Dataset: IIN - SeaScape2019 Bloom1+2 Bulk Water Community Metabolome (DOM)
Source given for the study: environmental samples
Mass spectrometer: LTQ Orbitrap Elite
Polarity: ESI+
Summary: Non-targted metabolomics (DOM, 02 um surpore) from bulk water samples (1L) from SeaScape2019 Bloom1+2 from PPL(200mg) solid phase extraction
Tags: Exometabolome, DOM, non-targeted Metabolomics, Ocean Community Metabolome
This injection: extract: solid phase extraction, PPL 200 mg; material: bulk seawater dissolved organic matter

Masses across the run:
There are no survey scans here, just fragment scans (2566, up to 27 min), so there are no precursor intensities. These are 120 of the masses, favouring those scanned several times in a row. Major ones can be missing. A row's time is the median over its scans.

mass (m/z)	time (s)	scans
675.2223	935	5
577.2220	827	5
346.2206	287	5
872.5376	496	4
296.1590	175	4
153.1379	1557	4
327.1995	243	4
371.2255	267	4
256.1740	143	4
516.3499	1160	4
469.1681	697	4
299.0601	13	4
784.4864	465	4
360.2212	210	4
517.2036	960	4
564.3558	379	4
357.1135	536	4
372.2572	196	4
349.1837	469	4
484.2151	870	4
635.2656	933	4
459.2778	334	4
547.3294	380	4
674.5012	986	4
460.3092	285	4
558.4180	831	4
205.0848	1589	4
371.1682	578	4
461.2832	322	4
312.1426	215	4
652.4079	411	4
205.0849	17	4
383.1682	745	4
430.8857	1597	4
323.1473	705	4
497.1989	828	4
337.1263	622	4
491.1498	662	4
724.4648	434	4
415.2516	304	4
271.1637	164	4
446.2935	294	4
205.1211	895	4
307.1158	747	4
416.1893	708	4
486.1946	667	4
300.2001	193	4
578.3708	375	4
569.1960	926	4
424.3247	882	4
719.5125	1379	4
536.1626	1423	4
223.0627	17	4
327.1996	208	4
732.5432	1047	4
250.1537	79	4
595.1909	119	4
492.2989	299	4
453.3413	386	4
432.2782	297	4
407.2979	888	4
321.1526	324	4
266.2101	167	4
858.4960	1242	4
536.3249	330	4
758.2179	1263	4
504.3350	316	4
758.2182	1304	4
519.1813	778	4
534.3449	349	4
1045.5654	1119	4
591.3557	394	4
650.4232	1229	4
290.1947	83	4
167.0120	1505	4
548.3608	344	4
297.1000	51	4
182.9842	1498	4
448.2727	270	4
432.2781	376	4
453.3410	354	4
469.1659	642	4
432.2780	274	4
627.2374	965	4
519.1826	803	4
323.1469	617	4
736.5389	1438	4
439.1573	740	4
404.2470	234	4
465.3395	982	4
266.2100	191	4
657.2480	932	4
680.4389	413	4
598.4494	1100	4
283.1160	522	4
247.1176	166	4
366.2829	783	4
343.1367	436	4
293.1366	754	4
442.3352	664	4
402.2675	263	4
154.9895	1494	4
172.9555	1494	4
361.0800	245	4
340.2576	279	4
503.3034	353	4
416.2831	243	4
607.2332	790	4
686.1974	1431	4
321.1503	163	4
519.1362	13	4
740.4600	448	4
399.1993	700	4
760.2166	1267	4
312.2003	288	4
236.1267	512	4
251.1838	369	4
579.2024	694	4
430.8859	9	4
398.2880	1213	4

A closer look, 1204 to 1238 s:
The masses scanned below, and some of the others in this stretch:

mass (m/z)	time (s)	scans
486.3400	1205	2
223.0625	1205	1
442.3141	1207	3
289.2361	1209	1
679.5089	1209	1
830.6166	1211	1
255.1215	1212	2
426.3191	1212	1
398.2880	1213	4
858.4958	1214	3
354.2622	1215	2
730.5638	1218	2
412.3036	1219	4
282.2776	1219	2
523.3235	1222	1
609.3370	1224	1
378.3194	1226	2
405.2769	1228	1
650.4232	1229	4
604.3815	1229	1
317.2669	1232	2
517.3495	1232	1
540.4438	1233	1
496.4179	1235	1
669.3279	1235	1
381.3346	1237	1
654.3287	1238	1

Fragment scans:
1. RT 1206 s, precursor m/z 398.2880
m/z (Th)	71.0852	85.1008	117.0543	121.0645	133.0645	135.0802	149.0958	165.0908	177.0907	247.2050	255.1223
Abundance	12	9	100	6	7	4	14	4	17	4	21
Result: Ion formula C22H40NO5+; adduct and structure open. Estimated probability 1.00.
Peaks:
71.0852: C5H11+
85.1008: C6H13+
117.0543: C5H9O3+
121.0645: C8H9O+
133.0645: C9H9O+
149.0958: C10H13O+
165.0908: C10H13O2+
177.0907: C11H13O2+
255.1223: C13H19O5+

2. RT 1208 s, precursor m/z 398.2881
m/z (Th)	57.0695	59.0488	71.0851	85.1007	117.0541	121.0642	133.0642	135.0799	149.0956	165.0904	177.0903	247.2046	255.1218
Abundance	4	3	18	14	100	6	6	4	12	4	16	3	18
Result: Ion formula C22H40NO5+; adduct and structure open. Estimated probability 1.00.
Peaks:
71.0851: C5H11+
85.1007: C6H13+
117.0541: C5H9O3+
121.0642: C8H9O+
133.0642: C9H9O+
149.0956: C10H13O+
177.0903: C11H13O2+
255.1218: C13H19O5+

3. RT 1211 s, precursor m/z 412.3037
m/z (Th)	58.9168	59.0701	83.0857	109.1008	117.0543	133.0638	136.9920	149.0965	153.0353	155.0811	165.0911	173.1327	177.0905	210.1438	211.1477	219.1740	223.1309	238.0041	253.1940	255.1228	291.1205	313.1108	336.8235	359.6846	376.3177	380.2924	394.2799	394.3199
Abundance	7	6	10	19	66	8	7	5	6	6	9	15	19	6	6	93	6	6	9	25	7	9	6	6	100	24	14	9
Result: Ion formula probably C23H42NO5+. This scan alone may not settle the call. Estimated probability 0.75.
Peaks:
83.0857: C6H11+
109.1008: C8H13+
117.0543: C5H9O3+
133.0638: C9H9O+
149.0965: C10H13O+
165.0911: C10H13O2+
173.1327: C13H17+
177.0905: C11H13O2+
211.1477: C16H19+
219.1740: C15H23O+

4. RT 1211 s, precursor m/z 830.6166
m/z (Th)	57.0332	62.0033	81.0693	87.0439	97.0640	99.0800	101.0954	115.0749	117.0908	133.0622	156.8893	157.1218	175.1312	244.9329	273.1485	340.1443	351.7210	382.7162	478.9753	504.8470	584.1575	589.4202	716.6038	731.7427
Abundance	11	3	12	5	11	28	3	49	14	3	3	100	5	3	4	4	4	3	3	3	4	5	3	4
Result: Ion formula probably C42H88NO14+. Estimated probability 0.63.
Peaks:
57.0332: C3H5O+
81.0693: C6H9+
87.0439: C4H7O2+
97.0640: C6H9O+
99.0800: C6H11O+
115.0749: C6H11O2+
117.0908: C6H13O2+
157.1218: C9H17O2+
Ranked candidates for C42H84O14 [M+NH4]+:
C=CCOCC(C)OCC(C)OCC(C)OCC(C)OCC(C)OCC(C)OCC(C)OCC(C)OCC(C)OCC(C)OCC(C)OCC(C)OCC(C)O (in silico): 15%
not listed: 85%

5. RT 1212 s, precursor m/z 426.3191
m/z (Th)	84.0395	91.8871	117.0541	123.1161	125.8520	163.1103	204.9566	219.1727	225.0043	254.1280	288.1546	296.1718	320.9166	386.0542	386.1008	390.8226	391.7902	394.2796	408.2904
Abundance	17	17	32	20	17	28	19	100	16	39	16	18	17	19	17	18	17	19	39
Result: Ion formula probably C24H44NO5+.

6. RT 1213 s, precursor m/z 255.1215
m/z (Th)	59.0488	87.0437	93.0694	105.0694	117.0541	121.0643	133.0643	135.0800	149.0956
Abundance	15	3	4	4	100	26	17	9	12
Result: Ion formula C13H19O5+; adduct and structure open. Estimated probability 0.98.
Peaks:
59.0488: C3H7O+
93.0694: C7H9+
105.0694: C8H9+
117.0541: C5H9O3+
121.0643: C8H9O+
133.0643: C9H9O+
135.0800: C9H11O+
149.0956: C10H13O+

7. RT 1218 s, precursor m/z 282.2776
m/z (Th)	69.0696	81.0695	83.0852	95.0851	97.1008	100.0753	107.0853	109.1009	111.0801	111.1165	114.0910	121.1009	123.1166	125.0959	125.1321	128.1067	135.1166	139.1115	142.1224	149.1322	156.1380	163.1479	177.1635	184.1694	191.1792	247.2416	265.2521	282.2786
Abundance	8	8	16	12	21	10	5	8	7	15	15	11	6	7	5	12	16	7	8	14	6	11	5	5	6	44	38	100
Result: Tentatively the lipid FA 18:1 amide (C18H35NO, [M+H]+). Estimated probability 0.51.
Peaks:
69.0696: C5H9+
81.0695: C6H9+
83.0852: C6H11+
95.0851: C7H11+
97.1008: C7H13+
100.0753: C5H10NO+
107.0853: C8H11+
109.1009: C8H13+
111.0801: C7H11O+
111.1165: C8H15+
114.0910: C6H12NO+
121.1009: C9H13+
123.1166: C9H15+
125.0959: C8H13O+
125.1321: C9H17+
128.1067: C7H14NO+
135.1166: C10H15+
139.1115: C9H15O+
142.1224: C8H16NO+
149.1322: C11H17+
156.1380: C9H18NO+
184.1694: C11H22NO+ (loss of C7H14)
247.2416: C18H31+ (loss of H2O + NH3)
265.2521: C18H33O+ (loss of NH3)
282.2786: C18H36NO+ (precursor)

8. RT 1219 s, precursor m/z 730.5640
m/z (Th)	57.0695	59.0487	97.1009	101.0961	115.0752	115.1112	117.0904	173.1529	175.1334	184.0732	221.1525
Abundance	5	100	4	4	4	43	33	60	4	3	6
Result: C37H80NO12+; most likely C37H76O12 as [M+NH4]+. No structure assigned. Estimated probability 0.86. Likely class: Organooxygen compounds.
Peaks:
57.0695: C4H9+
59.0487: C3H7O+
101.0961: C6H13O+
115.1112: C7H15O+
117.0904: C6H13O2+
173.1529: C10H21O2+
221.1525: C14H21O2+
Ranked candidates for C37H76O12 [M+NH4]+:
CCCCOCC(C)OCC(C)OCC(C)OCC(C)OCC(C)OCC(C)OCC(C)OCC(C)OCC(C)OCC(C)OCC(C)O: 35%
CCCCOC(C)COC(C)COC(C)COC(C)COC(C)COC(C)COC(C)COC(C)COC(C)COC(C)COC(C)CO: 20%
CCCCOCCCOCCCOCCCOCCCOCCCOCCCOCCCOCCCOCCCOCCCOCCCO: 3%
not listed: 42%

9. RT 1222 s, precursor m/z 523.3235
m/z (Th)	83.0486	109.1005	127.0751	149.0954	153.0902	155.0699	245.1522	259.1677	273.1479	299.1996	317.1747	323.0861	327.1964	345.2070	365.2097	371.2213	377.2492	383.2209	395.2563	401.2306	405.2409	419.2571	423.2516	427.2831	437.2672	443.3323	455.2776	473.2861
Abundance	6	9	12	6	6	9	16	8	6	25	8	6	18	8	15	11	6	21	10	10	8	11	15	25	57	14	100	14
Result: C29H47O8+; most likely C29H46O8 as [M+H]+. No structure assigned. Estimated probability 0.87.
Peaks:
83.0486: C5H7O+
109.1005: C8H13+
127.0751: C7H11O2+
149.0954: C10H13O+
153.0902: C9H13O2+
155.0699: C8H11O3+
245.1522: C16H21O2+
259.1677: C17H23O2+
273.1479: C17H21O3+
299.1996: C20H27O2+
395.2563: C26H35O3+
405.2409: C27H33O3+
419.2571: C28H35O3+
423.2516: C27H35O4+
427.2831: C27H39O4+
437.2672: C28H37O4+
455.2776: C28H39O5+

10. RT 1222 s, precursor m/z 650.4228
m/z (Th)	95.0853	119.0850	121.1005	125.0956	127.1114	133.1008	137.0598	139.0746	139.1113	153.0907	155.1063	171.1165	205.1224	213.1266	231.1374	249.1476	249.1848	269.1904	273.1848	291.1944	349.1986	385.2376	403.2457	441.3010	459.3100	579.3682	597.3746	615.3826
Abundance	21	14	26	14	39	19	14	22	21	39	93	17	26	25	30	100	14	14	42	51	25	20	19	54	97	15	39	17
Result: C36H60NO9+; most likely C36H56O9 as [M+NH4]+. No structure assigned. Estimated probability 0.93.
Peaks:
95.0853: C7H11+
119.0850: C9H11+
121.1005: C9H13+
125.0956: C8H13O+
127.1114: C8H15O+
133.1008: C10H13+
137.0598: C8H9O2+
139.0746: C8H11O2+
139.1113: C9H15O+
153.0907: C9H13O2+
155.1063: C9H15O2+
171.1165: C13H15+
205.1224: C13H17O2+
213.1266: C15H17O+
231.1374: C15H19O2+
249.1476: C15H21O3+
249.1848: C16H25O2+
273.1848: C18H25O2+
291.1944: C18H27O3+
349.1986: C20H29O5+
403.2457: C24H35O5+
459.3100: C28H43O5+
597.3746: C36H53O7+ (loss of 2 H2O + NH3)

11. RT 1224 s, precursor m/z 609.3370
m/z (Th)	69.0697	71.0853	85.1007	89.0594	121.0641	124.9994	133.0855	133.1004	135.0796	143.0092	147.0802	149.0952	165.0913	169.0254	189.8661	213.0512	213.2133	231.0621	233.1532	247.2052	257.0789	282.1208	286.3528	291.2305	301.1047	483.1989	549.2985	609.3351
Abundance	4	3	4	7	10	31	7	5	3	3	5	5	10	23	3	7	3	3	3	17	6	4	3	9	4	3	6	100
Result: Ion formula probably C34H50NaO8+. This ion alone may not settle the call. Estimated probability 0.53.
Peaks:
69.0697: C5H9+
71.0853: C5H11+
85.1007: C6H13+
121.0641: C8H9O+
133.1004: C10H13+
135.0796: C9H11O+
143.0092: C7H4NaO2+
147.0802: C10H11O+
149.0952: C10H13O+
165.0913: C10H13O2+
169.0254: C9H6NaO2+
213.0512: C11H10NaO3+
231.0621: C11H12NaO4+
233.1532: C15H21O2+
247.2052: C17H27O+
257.0789: C15H13O4+
282.1208: C16H19NaO3+•
291.2305: C19H31O2+
609.3351: C34H50NaO8+ (precursor)

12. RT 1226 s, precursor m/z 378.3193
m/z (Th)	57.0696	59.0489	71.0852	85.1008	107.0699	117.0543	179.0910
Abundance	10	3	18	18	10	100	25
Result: Tentatively methyl 2-[2-(2-tridecoxyethoxy)ethoxy]acetate, CCCCCCCCCCCCCOCCOCCOCC(=O)OC or a related isomer (C20H40O5, [M+NH4]+). Estimated probability 0.53.
Peaks:
57.0696: C4H9+
71.0852: C5H11+
85.1008: C6H13+
107.0699: C4H11O3+
117.0543: C5H9O3+
179.0910: C7H15O5+

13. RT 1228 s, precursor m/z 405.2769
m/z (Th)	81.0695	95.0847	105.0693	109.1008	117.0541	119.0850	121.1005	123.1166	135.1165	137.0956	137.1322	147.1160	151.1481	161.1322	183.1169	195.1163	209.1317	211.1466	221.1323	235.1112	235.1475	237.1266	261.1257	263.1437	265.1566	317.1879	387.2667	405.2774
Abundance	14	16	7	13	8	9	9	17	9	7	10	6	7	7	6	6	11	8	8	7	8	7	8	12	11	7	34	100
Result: Ion formula probably C28H37O2+. Estimated probability 0.81.
Peaks:
81.0695: C6H9+
95.0847: C7H11+
105.0693: C8H9+
109.1008: C8H13+
119.0850: C9H11+
121.1005: C9H13+
123.1166: C9H15+
135.1165: C10H15+
137.0956: C9H13O+
137.1322: C10H17+
147.1160: C11H15+
151.1481: C11H19+
161.1322: C12H17+
183.1169: C14H15+
195.1163: C15H15+
209.1317: C16H17+
211.1466: C16H19+
221.1323: C17H17+
235.1112: C17H15O+
235.1475: C18H19+
237.1266: C17H17O+
261.1257: C19H17O+
317.1879: C23H25O+ (loss of C5H12O)
387.2667: C28H35O+ (loss of H2O)
405.2774: C28H37O2+ (precursor)

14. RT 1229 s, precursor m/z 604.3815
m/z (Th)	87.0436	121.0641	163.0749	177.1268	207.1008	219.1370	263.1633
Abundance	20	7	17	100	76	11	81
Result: [M+NH4]+ of C34H50O8, probably Cc1cc(CCC(=O)OCCOCCOCCOC(=O)CCc2cc(C)c(O)c(C(C)(C)C)c2)cc(C(C)(C)C)c1O. Estimated probability 0.84. Likely class: Benzene and substituted derivatives.
Peaks:
87.0436: C4H7O2+
121.0641: C8H9O+
163.0749: C10H11O2+
177.1268: C12H17O+
207.1008: C12H15O3+
219.1370: C14H19O2+
263.1633: C16H23O3+
Ranked candidates for C34H50O8 [M+NH4]+:
Cc1cc(CCC(=O)OCCOCCOCCOC(=O)CCc2cc(C)c(O)c(C(C)(C)C)c2)cc(C(C)(C)C)c1O: 84%
not listed: 16%

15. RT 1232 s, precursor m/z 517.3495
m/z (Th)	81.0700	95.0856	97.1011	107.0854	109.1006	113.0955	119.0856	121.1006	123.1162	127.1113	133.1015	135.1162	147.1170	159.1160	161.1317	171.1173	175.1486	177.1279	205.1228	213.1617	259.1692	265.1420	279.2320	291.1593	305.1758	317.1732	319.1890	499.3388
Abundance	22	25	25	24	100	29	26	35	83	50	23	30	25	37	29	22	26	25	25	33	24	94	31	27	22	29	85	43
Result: Ion formula C31H49O6+; adduct and structure open. Estimated probability 1.00.
Peaks:
81.0700: C6H9+
95.0856: C7H11+
97.1011: C7H13+
107.0854: C8H11+
109.1006: C8H13+
113.0955: C7H13O+
119.0856: C9H11+
121.1006: C9H13+
123.1162: C9H15+
127.1113: C8H15O+
133.1015: C10H13+
135.1162: C10H15+
147.1170: C11H15+
159.1160: C12H15+
161.1317: C12H17+
259.1692: C17H23O2+
265.1420: C15H21O4+
317.1732: C19H25O4+
319.1890: C19H27O4+
499.3388: C31H47O5+ (loss of H2O)

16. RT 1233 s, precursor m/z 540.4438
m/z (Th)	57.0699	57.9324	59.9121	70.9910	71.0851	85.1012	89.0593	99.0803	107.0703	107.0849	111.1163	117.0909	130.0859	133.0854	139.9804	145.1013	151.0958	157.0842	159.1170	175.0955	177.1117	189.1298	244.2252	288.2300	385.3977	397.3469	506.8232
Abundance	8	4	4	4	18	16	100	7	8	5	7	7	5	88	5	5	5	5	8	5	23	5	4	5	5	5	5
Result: Tentatively CCCCCCCCCCCCCCOCCOCCOCCOCCOCCOCCOCCO or a related isomer (C28H58O8, [M+NH4]+). Estimated probability 0.51. Likely class: Organooxygen compounds.
Peaks:
57.0699: C4H9+
71.0851: C5H11+
85.1012: C6H13+
99.0803: C6H11O+
107.0703: C4H11O3+
107.0849: C8H11+
111.1163: C8H15+
117.0909: C6H13O2+
145.1013: C11H13+
151.0958: C6H15O4+
159.1170: C12H15+
175.0955: C8H15O4+

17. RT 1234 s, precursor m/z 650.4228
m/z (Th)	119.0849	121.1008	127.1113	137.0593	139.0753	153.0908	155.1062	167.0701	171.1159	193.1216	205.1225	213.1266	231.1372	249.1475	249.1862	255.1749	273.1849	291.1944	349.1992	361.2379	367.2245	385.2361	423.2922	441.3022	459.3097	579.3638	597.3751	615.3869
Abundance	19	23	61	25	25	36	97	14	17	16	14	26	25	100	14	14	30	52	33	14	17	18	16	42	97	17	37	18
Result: C36H60NO9+; most likely C36H56O9 as [M+NH4]+. No structure assigned. Estimated probability 0.94.
Peaks:
119.0849: C9H11+
121.1008: C9H13+
127.1113: C8H15O+
137.0593: C8H9O2+
139.0753: C8H11O2+
153.0908: C9H13O2+
155.1062: C9H15O2+
167.0701: C9H11O3+
171.1159: C13H15+
193.1216: C12H17O2+
205.1225: C13H17O2+
213.1266: C15H17O+
231.1372: C15H19O2+
249.1475: C15H21O3+
273.1849: C18H25O2+
291.1944: C18H27O3+
349.1992: C20H29O5+
385.2361: C24H33O4+
459.3097: C28H43O5+
597.3751: C36H53O7+ (loss of 2 H2O + NH3)
615.3869: C36H55O8+ (loss of H2O + NH3)

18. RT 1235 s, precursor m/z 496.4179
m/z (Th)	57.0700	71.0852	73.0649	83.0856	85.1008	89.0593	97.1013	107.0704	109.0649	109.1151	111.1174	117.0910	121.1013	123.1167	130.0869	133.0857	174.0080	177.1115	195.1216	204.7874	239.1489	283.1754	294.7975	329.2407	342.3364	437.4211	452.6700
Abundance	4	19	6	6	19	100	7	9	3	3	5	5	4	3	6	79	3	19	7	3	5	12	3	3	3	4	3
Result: Tentatively 3,6,9,12,15,18-Hexaoxadotriacontan-1-ol, CCCCCCCCCCCCCCOCCOCCOCCOCCOCCOCCO or a related isomer (C26H54O7, [M+NH4]+). Estimated probability 0.56. Likely class: Organooxygen compounds.
Peaks:
57.0700: C4H9+
71.0852: C5H11+
73.0649: C4H9O+
83.0856: C6H11+
85.1008: C6H13+
97.1013: C7H13+
107.0704: C4H11O3+
111.1174: C8H15+
117.0910: C6H13O2+
195.1216: C8H19O5+
239.1489: C10H23O6+

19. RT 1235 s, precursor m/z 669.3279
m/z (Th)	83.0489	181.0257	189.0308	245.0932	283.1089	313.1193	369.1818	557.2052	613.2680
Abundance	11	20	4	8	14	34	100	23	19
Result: Ion formula probably C34H55O9P2+. This spectrum alone may not be enough to confirm it. Estimated probability 0.64.
Peaks:
83.0489: C5H7O+
181.0257: C5H10O5P+
189.0308: C7H10O4P+
245.0932: C11H18O4P+
283.1089: C14H20O4P+
313.1193: C15H22O5P+
369.1818: C19H30O5P+
557.2052: C26H39O9P2+
613.2680: C30H47O9P2+ (loss of C4H8)
Ranked candidates for C34H54O9P2 [M+H]+:
COP(=O)(OCC1(CO)COP(=O)(Oc2ccc(C(C)(C)C)cc2C(C)(C)C)OC1)Oc1ccc(C(C)(C)C)cc1C(C)(C)C (in silico): 10%
not listed: 90%

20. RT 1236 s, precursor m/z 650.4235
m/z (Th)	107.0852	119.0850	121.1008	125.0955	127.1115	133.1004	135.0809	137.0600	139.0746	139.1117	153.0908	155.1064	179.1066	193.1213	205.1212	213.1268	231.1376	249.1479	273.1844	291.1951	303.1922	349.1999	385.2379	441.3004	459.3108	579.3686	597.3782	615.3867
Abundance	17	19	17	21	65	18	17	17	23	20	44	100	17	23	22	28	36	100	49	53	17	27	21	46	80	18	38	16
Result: C36H60NO9+; most likely C36H56O9 as [M+NH4]+. No structure assigned. Estimated probability 0.94.
Peaks:
107.0852: C8H11+
119.0850: C9H11+
121.1008: C9H13+
125.0955: C8H13O+
127.1115: C8H15O+
133.1004: C10H13+
135.0809: C9H11O+
137.0600: C8H9O2+
139.0746: C8H11O2+
139.1117: C9H15O+
153.0908: C9H13O2+
155.1064: C9H15O2+
179.1066: C11H15O2+
193.1213: C12H17O2+
205.1212: C13H17O2+
213.1268: C15H17O+
231.1376: C15H19O2+
249.1479: C15H21O3+
273.1844: C18H25O2+
291.1951: C18H27O3+
349.1999: C20H29O5+
597.3782: C36H53O7+ (loss of 2 H2O + NH3)
615.3867: C36H55O8+ (loss of H2O + NH3)

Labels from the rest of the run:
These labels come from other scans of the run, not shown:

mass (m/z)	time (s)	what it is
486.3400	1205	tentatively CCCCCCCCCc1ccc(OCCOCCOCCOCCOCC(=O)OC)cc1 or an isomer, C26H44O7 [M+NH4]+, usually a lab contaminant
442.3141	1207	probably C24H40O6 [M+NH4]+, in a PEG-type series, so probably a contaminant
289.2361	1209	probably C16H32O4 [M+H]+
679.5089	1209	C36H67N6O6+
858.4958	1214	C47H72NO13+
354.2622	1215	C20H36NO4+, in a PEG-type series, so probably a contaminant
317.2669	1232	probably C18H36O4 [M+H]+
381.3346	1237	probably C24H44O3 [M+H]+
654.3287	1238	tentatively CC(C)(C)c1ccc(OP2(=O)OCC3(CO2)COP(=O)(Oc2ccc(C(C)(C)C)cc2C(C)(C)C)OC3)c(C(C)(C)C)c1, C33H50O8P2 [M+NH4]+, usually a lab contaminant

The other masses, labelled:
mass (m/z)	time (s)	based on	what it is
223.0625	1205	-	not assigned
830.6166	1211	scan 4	tentatively C42H88NO14+
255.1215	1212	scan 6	C13H19O5+
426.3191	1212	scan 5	tentatively C24H44NO5+
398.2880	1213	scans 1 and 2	C22H40NO5+, in a PEG-type series, so probably a contaminant
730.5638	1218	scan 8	probably C37H76O12 [M+NH4]+
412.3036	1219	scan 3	tentatively C23H42NO5+
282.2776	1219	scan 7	tentatively FA 18:1 amide, C18H35NO [M+H]+, usually a lab contaminant
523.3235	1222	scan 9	probably C29H46O8 [M+H]+
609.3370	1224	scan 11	tentatively C34H50NaO8+
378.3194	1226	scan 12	tentatively methyl 2-[2-(2-tridecoxyethoxy)ethoxy]acetate or an isomer, C20H40O5 [M+NH4]+, usually a lab contaminant
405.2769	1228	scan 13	tentatively C28H37O2+
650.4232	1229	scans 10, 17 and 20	probably C36H56O9 [M+NH4]+
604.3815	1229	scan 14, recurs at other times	likely Cc1cc(CCC(=O)OCCOCCOCCOC(=O)CCc2cc(C)c(O)c(C(C)(C)C)c2)cc(C(C)(C)C)c1O, C34H50O8 [M+NH4]+, usually a lab contaminant (perhaps background, or a peak's tail)
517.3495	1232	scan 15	C31H49O6+
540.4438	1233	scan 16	tentatively CCCCCCCCCCCCCCOCCOCCOCCOCCOCCOCCOCCO or an isomer, C28H58O8 [M+NH4]+, usually a lab contaminant
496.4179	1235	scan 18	tentatively 3,6,9,12,15,18-Hexaoxadotriacontan-1-ol or an isomer, C26H54O7 [M+NH4]+, usually a lab contaminant
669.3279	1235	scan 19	tentatively C34H55O9P2+